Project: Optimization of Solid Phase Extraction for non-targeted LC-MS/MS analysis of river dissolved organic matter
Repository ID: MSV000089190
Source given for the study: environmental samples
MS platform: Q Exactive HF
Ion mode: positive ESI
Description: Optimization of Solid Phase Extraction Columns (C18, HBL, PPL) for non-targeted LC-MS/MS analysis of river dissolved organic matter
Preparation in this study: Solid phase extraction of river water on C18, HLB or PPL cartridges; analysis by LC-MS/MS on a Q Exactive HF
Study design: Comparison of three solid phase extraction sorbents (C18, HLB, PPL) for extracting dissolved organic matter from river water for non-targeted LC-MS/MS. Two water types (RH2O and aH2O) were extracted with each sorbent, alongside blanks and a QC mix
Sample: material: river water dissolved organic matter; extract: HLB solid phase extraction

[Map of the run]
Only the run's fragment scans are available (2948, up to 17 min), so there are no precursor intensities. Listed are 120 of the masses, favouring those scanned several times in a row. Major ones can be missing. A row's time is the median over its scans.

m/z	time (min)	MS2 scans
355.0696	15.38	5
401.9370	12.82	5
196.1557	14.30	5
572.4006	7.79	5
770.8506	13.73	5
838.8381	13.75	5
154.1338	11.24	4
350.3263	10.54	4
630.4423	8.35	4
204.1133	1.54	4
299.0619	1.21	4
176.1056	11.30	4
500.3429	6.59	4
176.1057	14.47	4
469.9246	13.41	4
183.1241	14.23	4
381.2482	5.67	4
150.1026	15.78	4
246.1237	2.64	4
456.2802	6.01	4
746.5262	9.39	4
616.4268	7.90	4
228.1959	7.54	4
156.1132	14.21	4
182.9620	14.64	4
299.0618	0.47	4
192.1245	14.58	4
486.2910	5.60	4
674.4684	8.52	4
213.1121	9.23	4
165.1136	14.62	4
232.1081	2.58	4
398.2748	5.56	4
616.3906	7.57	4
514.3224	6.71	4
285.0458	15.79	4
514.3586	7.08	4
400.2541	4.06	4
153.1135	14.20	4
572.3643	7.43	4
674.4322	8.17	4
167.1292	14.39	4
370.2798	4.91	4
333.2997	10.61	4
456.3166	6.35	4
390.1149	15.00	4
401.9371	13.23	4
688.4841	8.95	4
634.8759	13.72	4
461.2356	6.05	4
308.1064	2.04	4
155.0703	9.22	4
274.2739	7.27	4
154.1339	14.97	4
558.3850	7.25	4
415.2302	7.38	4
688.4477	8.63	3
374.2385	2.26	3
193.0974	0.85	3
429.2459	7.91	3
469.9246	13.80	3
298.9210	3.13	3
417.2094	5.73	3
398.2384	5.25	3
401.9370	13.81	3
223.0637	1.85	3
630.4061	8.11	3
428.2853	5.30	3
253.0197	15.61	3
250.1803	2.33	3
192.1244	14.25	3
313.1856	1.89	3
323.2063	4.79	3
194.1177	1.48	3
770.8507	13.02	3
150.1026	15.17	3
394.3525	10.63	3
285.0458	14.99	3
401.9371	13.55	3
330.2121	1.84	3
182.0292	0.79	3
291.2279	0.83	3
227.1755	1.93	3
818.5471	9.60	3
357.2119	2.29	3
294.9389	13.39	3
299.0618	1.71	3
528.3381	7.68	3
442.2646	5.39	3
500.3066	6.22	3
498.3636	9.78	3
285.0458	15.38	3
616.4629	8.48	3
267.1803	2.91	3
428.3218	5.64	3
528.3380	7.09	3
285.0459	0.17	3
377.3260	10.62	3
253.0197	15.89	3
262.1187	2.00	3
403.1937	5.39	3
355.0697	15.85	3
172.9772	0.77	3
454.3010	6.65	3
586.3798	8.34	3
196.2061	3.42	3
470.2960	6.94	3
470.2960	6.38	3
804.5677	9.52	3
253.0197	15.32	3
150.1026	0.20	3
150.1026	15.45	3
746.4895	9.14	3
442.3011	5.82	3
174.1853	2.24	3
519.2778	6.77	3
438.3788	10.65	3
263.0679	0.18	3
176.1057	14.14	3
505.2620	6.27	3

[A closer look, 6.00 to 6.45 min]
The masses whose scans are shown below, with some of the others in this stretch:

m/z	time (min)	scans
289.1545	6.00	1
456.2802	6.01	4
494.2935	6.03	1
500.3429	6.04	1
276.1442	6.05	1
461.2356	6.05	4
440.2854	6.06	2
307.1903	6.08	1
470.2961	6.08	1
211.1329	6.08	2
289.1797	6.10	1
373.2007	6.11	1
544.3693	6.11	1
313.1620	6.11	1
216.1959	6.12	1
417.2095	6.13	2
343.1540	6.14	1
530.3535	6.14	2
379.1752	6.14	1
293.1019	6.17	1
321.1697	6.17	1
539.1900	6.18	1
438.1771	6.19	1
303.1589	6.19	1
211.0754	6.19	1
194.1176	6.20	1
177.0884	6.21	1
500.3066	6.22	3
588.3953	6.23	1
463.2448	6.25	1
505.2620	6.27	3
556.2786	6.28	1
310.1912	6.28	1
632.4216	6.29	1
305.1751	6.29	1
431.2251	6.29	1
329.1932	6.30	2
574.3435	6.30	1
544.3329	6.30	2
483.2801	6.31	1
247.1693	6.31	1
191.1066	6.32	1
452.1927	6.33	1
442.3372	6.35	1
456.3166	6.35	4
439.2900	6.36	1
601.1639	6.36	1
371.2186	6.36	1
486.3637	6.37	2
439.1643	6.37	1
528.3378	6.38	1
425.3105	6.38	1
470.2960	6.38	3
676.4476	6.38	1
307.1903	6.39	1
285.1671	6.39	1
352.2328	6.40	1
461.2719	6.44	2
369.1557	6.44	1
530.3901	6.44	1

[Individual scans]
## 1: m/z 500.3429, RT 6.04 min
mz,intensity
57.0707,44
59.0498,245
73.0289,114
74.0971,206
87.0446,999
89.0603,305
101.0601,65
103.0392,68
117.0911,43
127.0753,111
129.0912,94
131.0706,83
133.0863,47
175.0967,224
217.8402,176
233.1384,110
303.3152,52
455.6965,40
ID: The ion is C23H50NO10+.
Fragment ions:
  m/z 57.0707 C4H9+
  m/z 59.0498 C3H7O+
  m/z 73.0289 C3H5O2+
  m/z 87.0446 C4H7O2+
  m/z 89.0603 C4H9O2+
  m/z 101.0601 C5H9O2+
  m/z 103.0392 C4H7O3+
  m/z 117.0911 C6H13O2+
  m/z 127.0753 C7H11O2+
  m/z 129.0912 C7H13O2+
  m/z 131.0706 C6H11O3+
  m/z 133.0863 C6H13O3+
  m/z 175.0967 C8H15O4+
  m/z 233.1384 C11H21O5+

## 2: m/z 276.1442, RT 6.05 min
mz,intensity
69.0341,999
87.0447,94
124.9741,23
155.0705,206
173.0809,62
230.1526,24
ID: Likely formula C12H18O6 ([M+NH4]+, ion C12H22NO6+).
Ranked candidates for C12H18O6 [M+NH4]+:
  3,8,12-trimethyl-1,5,9-trioxacyclododecane-2,6,10-trione, CC1CC(=O)OCC(C)C(=O)OC(C)CC(=O)O1, p=0.10
  C=C(C)C(=O)OCC(O)C(O)COC(=O)C(=C)C, p=0.08
  4,8,12-trimethyl-1,5,9-trioxacyclododecane-2,6,10-trione, CC1CC(=O)OC(C)CC(=O)OC(C)CC(=O)O1, p=0.08
  CC=CC(=O)OCC(O)C(O)COC(=O)C=CC, p=0.07
  3-[3-[(Z)-but-2-enoyl]oxybutanoyloxy]butanoic acid, CC=CC(=O)OC(C)CC(=O)OC(C)CC(=O)O, p=0.05
  not listed, p=0.62
Fragment ions:
  m/z 69.0341 C4H5O+
  m/z 87.0447 C4H7O2+
  m/z 155.0705 C8H11O3+
  m/z 173.0809 C8H13O4+

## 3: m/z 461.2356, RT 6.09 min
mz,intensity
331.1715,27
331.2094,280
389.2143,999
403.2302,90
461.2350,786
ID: Likely formula C20H38O10 ([M+Na]+, ion C20H38NaO10+). Class: Carboxylic acids and derivatives.
Ranked candidates for C20H38O10 [M+Na]+:
  CC(COC(C)COC(C)COC(C)COC(C)COC(C)C(=O)O)OCC(=O)O (in silico), p=0.12
  C=CCOCCOCCOCCOCCOCCOCCOCCOCCC(=O)O, p=0.07
  not listed, p=0.81
Fragment ions:
  m/z 331.2094 C15H32NaO6+
  m/z 389.2143 C17H34NaO8+ (loss of C3H4O2)
  m/z 403.2302 C18H36NaO8+ (loss of C2H2O2)
  m/z 461.2350 C20H38NaO10+ (precursor)

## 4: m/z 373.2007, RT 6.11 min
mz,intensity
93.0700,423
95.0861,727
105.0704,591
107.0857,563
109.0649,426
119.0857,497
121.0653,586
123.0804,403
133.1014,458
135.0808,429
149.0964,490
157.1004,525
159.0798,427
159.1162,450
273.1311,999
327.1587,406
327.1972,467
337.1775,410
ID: The ion is C22H29O5+.
Fragment ions:
  m/z 93.0700 C7H9+
  m/z 95.0861 C7H11+
  m/z 105.0704 C8H9+
  m/z 107.0857 C8H11+
  m/z 109.0649 C7H9O+
  m/z 119.0857 C9H11+
  m/z 121.0653 C8H9O+
  m/z 123.0804 C8H11O+
  m/z 133.1014 C10H13+
  m/z 135.0808 C9H11O+
  m/z 149.0964 C10H13O+
  m/z 159.0798 C11H11O+
  m/z 159.1162 C12H15+
  m/z 327.1587 C20H23O4+ (loss of C2H6O)

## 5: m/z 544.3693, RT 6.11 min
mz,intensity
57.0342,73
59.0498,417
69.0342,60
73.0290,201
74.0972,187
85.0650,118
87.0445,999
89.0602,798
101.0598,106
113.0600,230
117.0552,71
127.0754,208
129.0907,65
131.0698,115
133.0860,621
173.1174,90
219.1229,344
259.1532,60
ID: Likely formula C25H50O11 ([M+NH4]+, ion C25H54NO11+).
Fragment ions:
  m/z 57.0342 C3H5O+
  m/z 59.0498 C3H7O+
  m/z 69.0342 C4H5O+
  m/z 73.0290 C3H5O2+
  m/z 85.0650 C5H9O+
  m/z 87.0445 C4H7O2+
  m/z 89.0602 C4H9O2+
  m/z 101.0598 C5H9O2+
  m/z 113.0600 C6H9O2+
  m/z 117.0552 C5H9O3+
  m/z 127.0754 C7H11O2+
  m/z 129.0907 C7H13O2+
  m/z 131.0698 C6H11O3+
  m/z 133.0860 C6H13O3+
  m/z 173.1174 C9H17O3+
  m/z 219.1229 C10H19O5+

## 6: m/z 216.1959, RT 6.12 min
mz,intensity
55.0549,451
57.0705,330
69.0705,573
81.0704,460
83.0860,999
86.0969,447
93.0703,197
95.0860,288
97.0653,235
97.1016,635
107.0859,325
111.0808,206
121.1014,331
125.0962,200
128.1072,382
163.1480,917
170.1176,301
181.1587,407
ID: The ion is C12H26NO2+. Class: Fatty Acyls.
Fragment ions:
  m/z 55.0549 C4H7+
  m/z 57.0705 C4H9+
  m/z 69.0705 C5H9+
  m/z 81.0704 C6H9+
  m/z 83.0860 C6H11+
  m/z 86.0969 C5H12N+
  m/z 93.0703 C7H9+
  m/z 95.0860 C7H11+
  m/z 97.0653 C6H9O+
  m/z 97.1016 C7H13+
  m/z 107.0859 C8H11+
  m/z 111.0808 C7H11O+
  m/z 121.1014 C9H13+
  m/z 128.1072 C7H14NO+ (loss of C5H12O)
  m/z 163.1480 C12H19+ (loss of 2 H2O + NH3)
  m/z 181.1587 C12H21O+ (loss of H2O + NH3)

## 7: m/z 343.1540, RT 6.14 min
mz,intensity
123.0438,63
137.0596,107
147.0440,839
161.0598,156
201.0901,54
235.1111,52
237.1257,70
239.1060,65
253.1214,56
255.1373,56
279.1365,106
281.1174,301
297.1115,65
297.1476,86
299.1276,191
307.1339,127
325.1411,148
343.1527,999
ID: The ion is C20H23O5+.
Fragment ions:
  m/z 123.0438 C7H7O2+
  m/z 137.0596 C8H9O2+
  m/z 147.0440 C9H7O2+
  m/z 161.0598 C10H9O2+
  m/z 281.1174 C18H17O3+ (loss of C2H6O2)
  m/z 299.1276 C18H19O4+ (loss of C2H4O)
  m/z 307.1339 C20H19O3+ (loss of 2 H2O)
  m/z 343.1527 C20H23O5+ (precursor)

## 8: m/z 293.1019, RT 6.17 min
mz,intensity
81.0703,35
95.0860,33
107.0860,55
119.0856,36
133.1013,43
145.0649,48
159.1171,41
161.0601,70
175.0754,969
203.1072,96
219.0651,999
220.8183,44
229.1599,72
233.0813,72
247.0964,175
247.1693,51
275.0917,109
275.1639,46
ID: The ion is C15H17O6+.
Fragment ions:
  m/z 107.0860 C8H11+
  m/z 133.1013 C10H13+
  m/z 145.0649 C10H9O+
  m/z 159.1171 C12H15+
  m/z 161.0601 C10H9O2+
  m/z 175.0754 C11H11O2+
  m/z 203.1072 C13H15O2+ (loss of C2H2O4)
  m/z 219.0651 C12H11O4+ (loss of C3H6O2)
  m/z 233.0813 C13H13O4+ (loss of C2H4O2)
  m/z 247.0964 C14H15O4+ (loss of CH2O2)
  m/z 275.0917 C15H15O5+ (loss of H2O)

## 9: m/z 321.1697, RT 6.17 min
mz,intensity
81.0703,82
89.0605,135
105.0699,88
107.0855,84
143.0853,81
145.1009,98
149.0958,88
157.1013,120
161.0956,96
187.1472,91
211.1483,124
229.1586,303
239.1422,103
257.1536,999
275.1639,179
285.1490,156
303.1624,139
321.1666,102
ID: Likely formula C18H24O5 ([M+H]+, ion C18H25O5+).
Fragment ions:
  m/z 81.0703 C6H9+
  m/z 105.0699 C8H9+
  m/z 107.0855 C8H11+
  m/z 143.0853 C11H11+
  m/z 145.1009 C11H13+
  m/z 149.0958 C10H13O+
  m/z 157.1013 C12H13+
  m/z 161.0956 C11H13O+
  m/z 211.1483 C16H19+
  m/z 229.1586 C16H21O+ (loss of C2H4O4)
  m/z 257.1536 C17H21O2+ (loss of CH2O2 + H2O)
  m/z 275.1639 C17H23O3+ (loss of CH2O2)
  m/z 285.1490 C18H21O3+ (loss of 2 H2O)
  m/z 321.1666 C18H25O5+ (precursor)

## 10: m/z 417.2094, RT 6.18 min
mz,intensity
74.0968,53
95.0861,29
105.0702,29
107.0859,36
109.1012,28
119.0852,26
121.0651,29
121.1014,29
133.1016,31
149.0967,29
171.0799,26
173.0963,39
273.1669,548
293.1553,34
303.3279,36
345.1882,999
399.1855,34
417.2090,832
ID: Likely formula C18H34O9 ([M+Na]+, ion C18H34NaO9+). Class: Carboxylic acids and derivatives.
Ranked candidates for C18H34O9 [M+Na]+:
  O=C(O)CCOCCCOCCCOCCCOCCCOCCC(=O)O (in silico), p=0.15
  C=CCOCCOCCOCCOCCOCCOCCOCCC(=O)O, p=0.08
  not listed, p=0.77
Fragment ions:
  m/z 273.1669 C12H26NaO5+
  m/z 345.1882 C15H30NaO7+ (loss of C3H4O2)
  m/z 417.2090 C18H34NaO9+ (precursor)

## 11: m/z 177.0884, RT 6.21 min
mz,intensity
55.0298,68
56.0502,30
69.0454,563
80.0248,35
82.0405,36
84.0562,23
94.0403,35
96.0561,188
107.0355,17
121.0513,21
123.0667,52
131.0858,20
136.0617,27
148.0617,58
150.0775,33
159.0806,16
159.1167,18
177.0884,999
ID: The ion is C7H9N6+.
Fragment ions:
  m/z 55.0298 C2H3N2+
  m/z 56.0502 C3H6N+
  m/z 69.0454 C3H5N2+
  m/z 80.0248 C3H2N3+ (loss of C4H7N3)
  m/z 82.0405 C3H4N3+ (loss of C4H5N3)
  m/z 84.0562 C3H6N3+ (loss of C4H3N3)
  m/z 94.0403 C4H4N3+ (loss of C3H5N3)
  m/z 96.0561 C4H6N3+ (loss of C3H3N3)
  m/z 123.0667 C5H7N4+ (loss of C2H2N2)
  m/z 136.0617 C5H6N5+ (loss of C2H3N)
  m/z 148.0617 C6H6N5+ (loss of CH3N)
  m/z 150.0775 C6H8N5+ (loss of HCN)
  m/z 177.0884 C7H9N6+ (precursor)

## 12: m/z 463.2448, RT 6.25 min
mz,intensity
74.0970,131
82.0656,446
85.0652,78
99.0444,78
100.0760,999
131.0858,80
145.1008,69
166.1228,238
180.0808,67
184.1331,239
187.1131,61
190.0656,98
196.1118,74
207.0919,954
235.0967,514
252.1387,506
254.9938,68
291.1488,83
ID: Likely formula C25H30N6O3 ([M+H]+, ion C25H31N6O3+).
Fragment ions:
  m/z 74.0970 C4H12N+
  m/z 82.0656 C5H8N+
  m/z 85.0652 C5H9O+
  m/z 99.0444 C5H7O2+
  m/z 100.0760 C5H10NO+
  m/z 131.0858 C10H11+
  m/z 145.1008 C11H13+
  m/z 166.1228 C10H16NO+
  m/z 180.0808 C13H10N+
  m/z 184.1331 C10H18NO2+
  m/z 190.0656 C14H8N+
  m/z 196.1118 C14H14N+
  m/z 207.0919 C14H11N2+
  m/z 252.1387 C17H18NO+
  m/z 291.1488 C19H19N2O+

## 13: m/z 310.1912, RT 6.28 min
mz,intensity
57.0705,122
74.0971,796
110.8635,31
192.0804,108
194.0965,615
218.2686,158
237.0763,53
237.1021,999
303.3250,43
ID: Best ion formula, uncertain: C19H24N3O+.
Fragment ions:
  m/z 57.0705 C4H9+
  m/z 74.0971 C4H12N+
  m/z 192.0804 C14H10N+
  m/z 194.0965 C14H12N+
  m/z 237.1021 C15H13N2O+ (loss of C4H11N)

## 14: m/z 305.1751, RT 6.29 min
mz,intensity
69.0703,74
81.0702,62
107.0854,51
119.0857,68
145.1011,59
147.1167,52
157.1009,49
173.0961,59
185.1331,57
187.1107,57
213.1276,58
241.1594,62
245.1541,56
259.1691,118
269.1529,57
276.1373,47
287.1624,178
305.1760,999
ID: The ion is C18H25O4+.
Fragment ions:
  m/z 69.0703 C5H9+
  m/z 81.0702 C6H9+
  m/z 107.0854 C8H11+
  m/z 119.0857 C9H11+
  m/z 145.1011 C11H13+
  m/z 147.1167 C11H15+
  m/z 157.1009 C12H13+
  m/z 173.0961 C12H13O+
  m/z 185.1331 C14H17+
  m/z 213.1276 C15H17O+ (loss of C3H8O3)
  m/z 241.1594 C17H21O+ (loss of CH2O2 + H2O)
  m/z 245.1541 C16H21O2+ (loss of C2H4O2)
  m/z 259.1691 C17H23O2+ (loss of CH2O2)
  m/z 305.1760 C18H25O4+ (precursor)

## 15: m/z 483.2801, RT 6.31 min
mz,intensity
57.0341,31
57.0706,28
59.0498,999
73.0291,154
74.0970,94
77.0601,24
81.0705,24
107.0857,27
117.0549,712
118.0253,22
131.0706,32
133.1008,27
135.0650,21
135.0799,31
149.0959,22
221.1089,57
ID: The ion is C22H43O11+. Another ion of the same compound would help confirm this.
Fragment ions:
  m/z 59.0498 C3H7O+
  m/z 73.0291 C3H5O2+
  m/z 117.0549 C5H9O3+

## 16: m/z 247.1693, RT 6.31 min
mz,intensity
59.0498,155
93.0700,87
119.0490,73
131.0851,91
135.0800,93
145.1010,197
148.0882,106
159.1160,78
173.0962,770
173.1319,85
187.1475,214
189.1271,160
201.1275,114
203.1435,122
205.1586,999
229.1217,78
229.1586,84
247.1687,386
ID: The ion is C16H23O2+.
Fragment ions:
  m/z 59.0498 C3H7O+
  m/z 93.0700 C7H9+
  m/z 119.0490 C8H7O+
  m/z 131.0851 C10H11+
  m/z 135.0800 C9H11O+
  m/z 145.1010 C11H13+
  m/z 148.0882 C10H12O+•
  m/z 173.0962 C12H13O+ (loss of C4H10O)
  m/z 173.1319 C13H17+ (loss of C3H6O2)
  m/z 187.1475 C14H19+ (loss of C2H4O2)
  m/z 189.1271 C13H17O+ (loss of C3H6O)
  m/z 201.1275 C14H17O+ (loss of C2H6O)
  m/z 203.1435 C14H19O+ (loss of C2H4O)
  m/z 205.1586 C14H21O+ (loss of C2H2O)
  m/z 229.1586 C16H21O+ (loss of H2O)
  m/z 247.1687 C16H23O2+ (precursor)

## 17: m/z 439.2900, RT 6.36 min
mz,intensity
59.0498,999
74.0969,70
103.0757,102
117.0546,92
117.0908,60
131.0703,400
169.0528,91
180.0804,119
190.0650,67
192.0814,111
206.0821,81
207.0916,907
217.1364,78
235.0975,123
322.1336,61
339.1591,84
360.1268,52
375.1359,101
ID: The ion is C21H43O9+. Another ion of the same compound would help confirm this.
Fragment ions:
  m/z 59.0498 C3H7O+
  m/z 103.0757 C5H11O2+
  m/z 117.0546 C5H9O3+
  m/z 117.0908 C6H13O2+
  m/z 131.0703 C6H11O3+
  m/z 235.0975 C13H15O4+

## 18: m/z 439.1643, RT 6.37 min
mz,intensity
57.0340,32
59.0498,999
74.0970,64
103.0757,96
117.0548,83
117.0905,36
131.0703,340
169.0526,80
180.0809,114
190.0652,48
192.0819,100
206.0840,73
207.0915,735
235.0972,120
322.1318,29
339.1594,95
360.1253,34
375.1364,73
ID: Likely formula C22H23ClN6O2 ([M+H]+, ion C22H24ClN6O2+).
Ranked candidates for C22H23ClN6O2 [M+H]+:
  CCCC(O)c1nc(Cl)c(CO)n1Cc1ccc(-c2ccccc2-c2nn[nH]n2)cc1, p=0.07
  CCC(O)Cc1nc(Cl)c(CO)n1Cc1ccc(-c2ccccc2-c2nn[nH]n2)cc1, p=0.03
  not listed, p=0.90
Fragment ions:
  m/z 59.0498 C3H7O+
  m/z 74.0970 C4H12N+
  m/z 103.0757 C5H11O2+
  m/z 169.0526 C8H10ClN2+
  m/z 180.0809 C13H10N+
  m/z 190.0652 C14H8N+
  m/z 192.0819 C14H10N+
  m/z 207.0915 C14H11N2+

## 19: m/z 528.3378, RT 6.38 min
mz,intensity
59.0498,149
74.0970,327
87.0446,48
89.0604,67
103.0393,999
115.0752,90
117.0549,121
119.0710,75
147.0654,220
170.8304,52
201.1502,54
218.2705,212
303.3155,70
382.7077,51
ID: The ion is C24H50NO11+. Class: Carboxylic acids and derivatives.
Fragment ions:
  m/z 59.0498 C3H7O+
  m/z 87.0446 C4H7O2+
  m/z 89.0604 C4H9O2+
  m/z 103.0393 C4H7O3+
  m/z 115.0752 C6H11O2+
  m/z 117.0549 C5H9O3+
  m/z 119.0710 C5H11O3+
  m/z 147.0654 C6H11O4+

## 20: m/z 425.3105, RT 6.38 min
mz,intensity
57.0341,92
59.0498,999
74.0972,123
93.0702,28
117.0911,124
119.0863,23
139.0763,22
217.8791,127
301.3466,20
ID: [M+H]+ of C21H44O8: PPG (7), CC(O)COC(C)COC(C)COC(C)COC(C)COC(C)COC(C)CO.
Ranked candidates for C21H44O8 [M+H]+:
  PPG (7), CC(O)COC(C)COC(C)COC(C)COC(C)COC(C)COC(C)CO, p=0.95
  not listed, p=0.05
Fragment ions:
  m/z 57.0341 C3H5O+
  m/z 59.0498 C3H7O+
  m/z 117.0911 C6H13O2+

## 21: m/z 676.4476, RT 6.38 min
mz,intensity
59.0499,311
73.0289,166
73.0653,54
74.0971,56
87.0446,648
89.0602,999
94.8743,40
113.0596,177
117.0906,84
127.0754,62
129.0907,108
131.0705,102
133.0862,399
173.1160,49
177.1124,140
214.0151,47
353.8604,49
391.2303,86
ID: Likely formula C31H62O14 ([M+NH4]+, ion C31H66NO14+).
Fragment ions:
  m/z 59.0499 C3H7O+
  m/z 73.0289 C3H5O2+
  m/z 73.0653 C4H9O+
  m/z 87.0446 C4H7O2+
  m/z 89.0602 C4H9O2+
  m/z 113.0596 C6H9O2+
  m/z 117.0906 C6H13O2+
  m/z 127.0754 C7H11O2+
  m/z 129.0907 C7H13O2+
  m/z 131.0705 C6H11O3+
  m/z 133.0862 C6H13O3+
  m/z 177.1124 C8H17O4+

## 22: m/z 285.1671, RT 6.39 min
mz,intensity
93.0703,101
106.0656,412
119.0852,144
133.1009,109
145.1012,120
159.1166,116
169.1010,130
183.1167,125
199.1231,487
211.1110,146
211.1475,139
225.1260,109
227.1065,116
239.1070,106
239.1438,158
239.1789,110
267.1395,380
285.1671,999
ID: Likely calcium adduct ion: CaC13H29N2S+.

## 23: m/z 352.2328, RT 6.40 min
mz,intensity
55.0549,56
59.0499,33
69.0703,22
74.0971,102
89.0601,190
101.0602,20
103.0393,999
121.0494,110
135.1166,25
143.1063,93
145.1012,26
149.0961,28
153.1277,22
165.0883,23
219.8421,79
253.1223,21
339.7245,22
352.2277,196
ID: Likely formula C16H30O7 ([M+NH4]+, ion C16H34NO7+).
Ranked candidates:
  CC(C)(C)OC(=O)COCCOCCOCC(=O)OC(C)(C)C as [M+NH4]+, p=0.47
  CC(C)(C)OCC(=O)OCCOCCOC(=O)COC(C)(C)C as [M+NH4]+, p=0.04
  CC(C)(C)OC(=O)COCCOCCOCCOCCOCCN as [M+H]+, p=0.03
  not listed, p=0.46
Fragment ions:
  m/z 55.0549 C4H7+
  m/z 89.0601 C4H9O2+
  m/z 103.0393 C4H7O3+
  m/z 121.0494 C4H9O4+
  m/z 143.1063 C8H15O2+

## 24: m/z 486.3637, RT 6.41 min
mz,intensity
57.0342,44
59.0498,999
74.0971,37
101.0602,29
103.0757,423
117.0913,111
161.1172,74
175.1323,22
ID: Likely formula C23H48O9 ([M+NH4]+, ion C23H52NO9+). Class: Organooxygen compounds.
Ranked candidates for C23H48O9 [M+NH4]+:
  CC(O)COC(C)COC(C)COC(C)COC(C)COC(C)COC(C)COCCO (in silico), p=0.09
  CC(CO)OCC(C)OCC(C)OCC(C)OCC(C)OCC(C)OCC(C)OCCO (in silico), p=0.03
  not listed, p=0.88
Fragment ions:
  m/z 57.0342 C3H5O+
  m/z 59.0498 C3H7O+
  m/z 103.0757 C5H11O2+
  m/z 117.0913 C6H13O2+
  m/z 161.1172 C8H17O3+

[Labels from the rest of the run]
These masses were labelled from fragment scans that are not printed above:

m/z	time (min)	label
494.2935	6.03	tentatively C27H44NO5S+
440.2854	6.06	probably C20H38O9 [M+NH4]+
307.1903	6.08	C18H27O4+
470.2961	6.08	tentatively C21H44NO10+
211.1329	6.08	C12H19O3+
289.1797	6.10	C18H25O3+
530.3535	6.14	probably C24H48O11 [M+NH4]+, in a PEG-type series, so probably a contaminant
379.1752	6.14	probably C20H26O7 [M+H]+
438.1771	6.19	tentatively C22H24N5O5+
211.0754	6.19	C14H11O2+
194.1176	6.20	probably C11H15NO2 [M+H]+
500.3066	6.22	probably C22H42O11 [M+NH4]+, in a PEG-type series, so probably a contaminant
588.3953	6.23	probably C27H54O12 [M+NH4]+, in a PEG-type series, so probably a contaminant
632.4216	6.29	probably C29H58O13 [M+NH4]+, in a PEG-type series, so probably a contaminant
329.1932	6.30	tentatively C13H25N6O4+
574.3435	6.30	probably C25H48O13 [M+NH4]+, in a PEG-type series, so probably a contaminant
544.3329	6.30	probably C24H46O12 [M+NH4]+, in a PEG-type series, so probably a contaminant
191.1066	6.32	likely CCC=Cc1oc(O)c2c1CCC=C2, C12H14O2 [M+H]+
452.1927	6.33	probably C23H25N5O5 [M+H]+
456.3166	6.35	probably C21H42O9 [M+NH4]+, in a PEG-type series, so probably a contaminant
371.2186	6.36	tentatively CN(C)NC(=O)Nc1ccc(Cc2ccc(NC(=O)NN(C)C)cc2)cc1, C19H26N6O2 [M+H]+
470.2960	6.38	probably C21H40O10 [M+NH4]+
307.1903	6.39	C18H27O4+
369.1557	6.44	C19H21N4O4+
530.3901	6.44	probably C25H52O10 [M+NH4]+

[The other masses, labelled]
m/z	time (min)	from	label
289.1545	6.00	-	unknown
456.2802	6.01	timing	probably [M+NH4]+ of the molecule that gives 461.2356 (C20H38O10)
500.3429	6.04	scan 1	C23H50NO10+, in a PEG-type series, so probably a contaminant
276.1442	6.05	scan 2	probably C12H18O6 [M+NH4]+
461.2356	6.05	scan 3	probably C20H38O10 [M+Na]+
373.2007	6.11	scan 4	C22H29O5+
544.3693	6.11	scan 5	probably C25H50O11 [M+NH4]+, in a PEG-type series, so probably a contaminant
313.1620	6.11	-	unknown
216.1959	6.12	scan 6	C12H26NO2+
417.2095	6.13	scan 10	probably C18H34O9 [M+Na]+
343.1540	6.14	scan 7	C20H23O5+
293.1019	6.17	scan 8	C15H17O6+
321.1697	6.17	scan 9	probably C18H24O5 [M+H]+
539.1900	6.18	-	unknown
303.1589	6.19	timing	probably [M+H-H2O]+ of the molecule that gives 321.1697 (C18H24O5)
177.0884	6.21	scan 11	C7H9N6+
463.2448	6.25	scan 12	probably C25H30N6O3 [M+H]+
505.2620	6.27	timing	probably [M+Na]+ of the molecule that gives 500.3066 (C22H42O11), in a PEG-type series, so probably a contaminant
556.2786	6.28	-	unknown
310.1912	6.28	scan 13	tentatively C19H24N3O+
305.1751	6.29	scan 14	C18H25O4+
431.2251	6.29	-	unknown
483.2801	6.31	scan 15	probably C22H43O11+
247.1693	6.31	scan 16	C16H23O2+
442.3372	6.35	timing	probably [M+NH4]+ of the molecule that gives 425.3105 (PPG (7)), usually a lab contaminant
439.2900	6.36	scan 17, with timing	probably [M+H]+ of the molecule that gives 456.3166 (C21H42O9), in a PEG-type series, so probably a contaminant
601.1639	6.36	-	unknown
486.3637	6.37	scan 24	probably C23H48O9 [M+NH4]+
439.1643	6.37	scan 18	probably C22H23ClN6O2 [M+H]+
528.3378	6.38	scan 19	C24H50NO11+
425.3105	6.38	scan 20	PPG (7), C21H44O8 [M+H]+, usually a lab contaminant
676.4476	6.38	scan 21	probably C31H62O14 [M+NH4]+, in a PEG-type series, so probably a contaminant
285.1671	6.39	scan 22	probably a calcium adduct ion
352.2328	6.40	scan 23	probably C16H30O7 [M+NH4]+
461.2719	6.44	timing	probably [M+Na]+ of the molecule that gives 456.3166 (C21H42O9), in a PEG-type series, so probably a contaminant

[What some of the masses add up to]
- At 6.05 min, 2 masses probably come from one molecule, C20H38O10: 461.2356 [M+Na]+ and 456.2802 [M+NH4]+.
- At 6.17 min, 2 masses probably come from one molecule, C18H24O5: 321.1697 [M+H]+ and 303.1589 [M+H-H2O]+.
- At 6.22 min, 2 masses probably come from one molecule, C22H42O11, in a PEG-type series, so probably a contaminant: 500.3066 [M+NH4]+ and 505.2620 [M+Na]+.
- At 6.35 min, 3 masses probably come from one molecule, C21H42O9, in a PEG-type series, so probably a contaminant: 456.3166 [M+NH4]+, 439.2900 [M+H]+ and 461.2719 [M+Na]+.
- At 6.38 min, 2 masses probably come from one molecule, PPG (7) (C21H44O8), usually a lab contaminant: 425.3105 [M+H]+ and 442.3372 [M+NH4]+.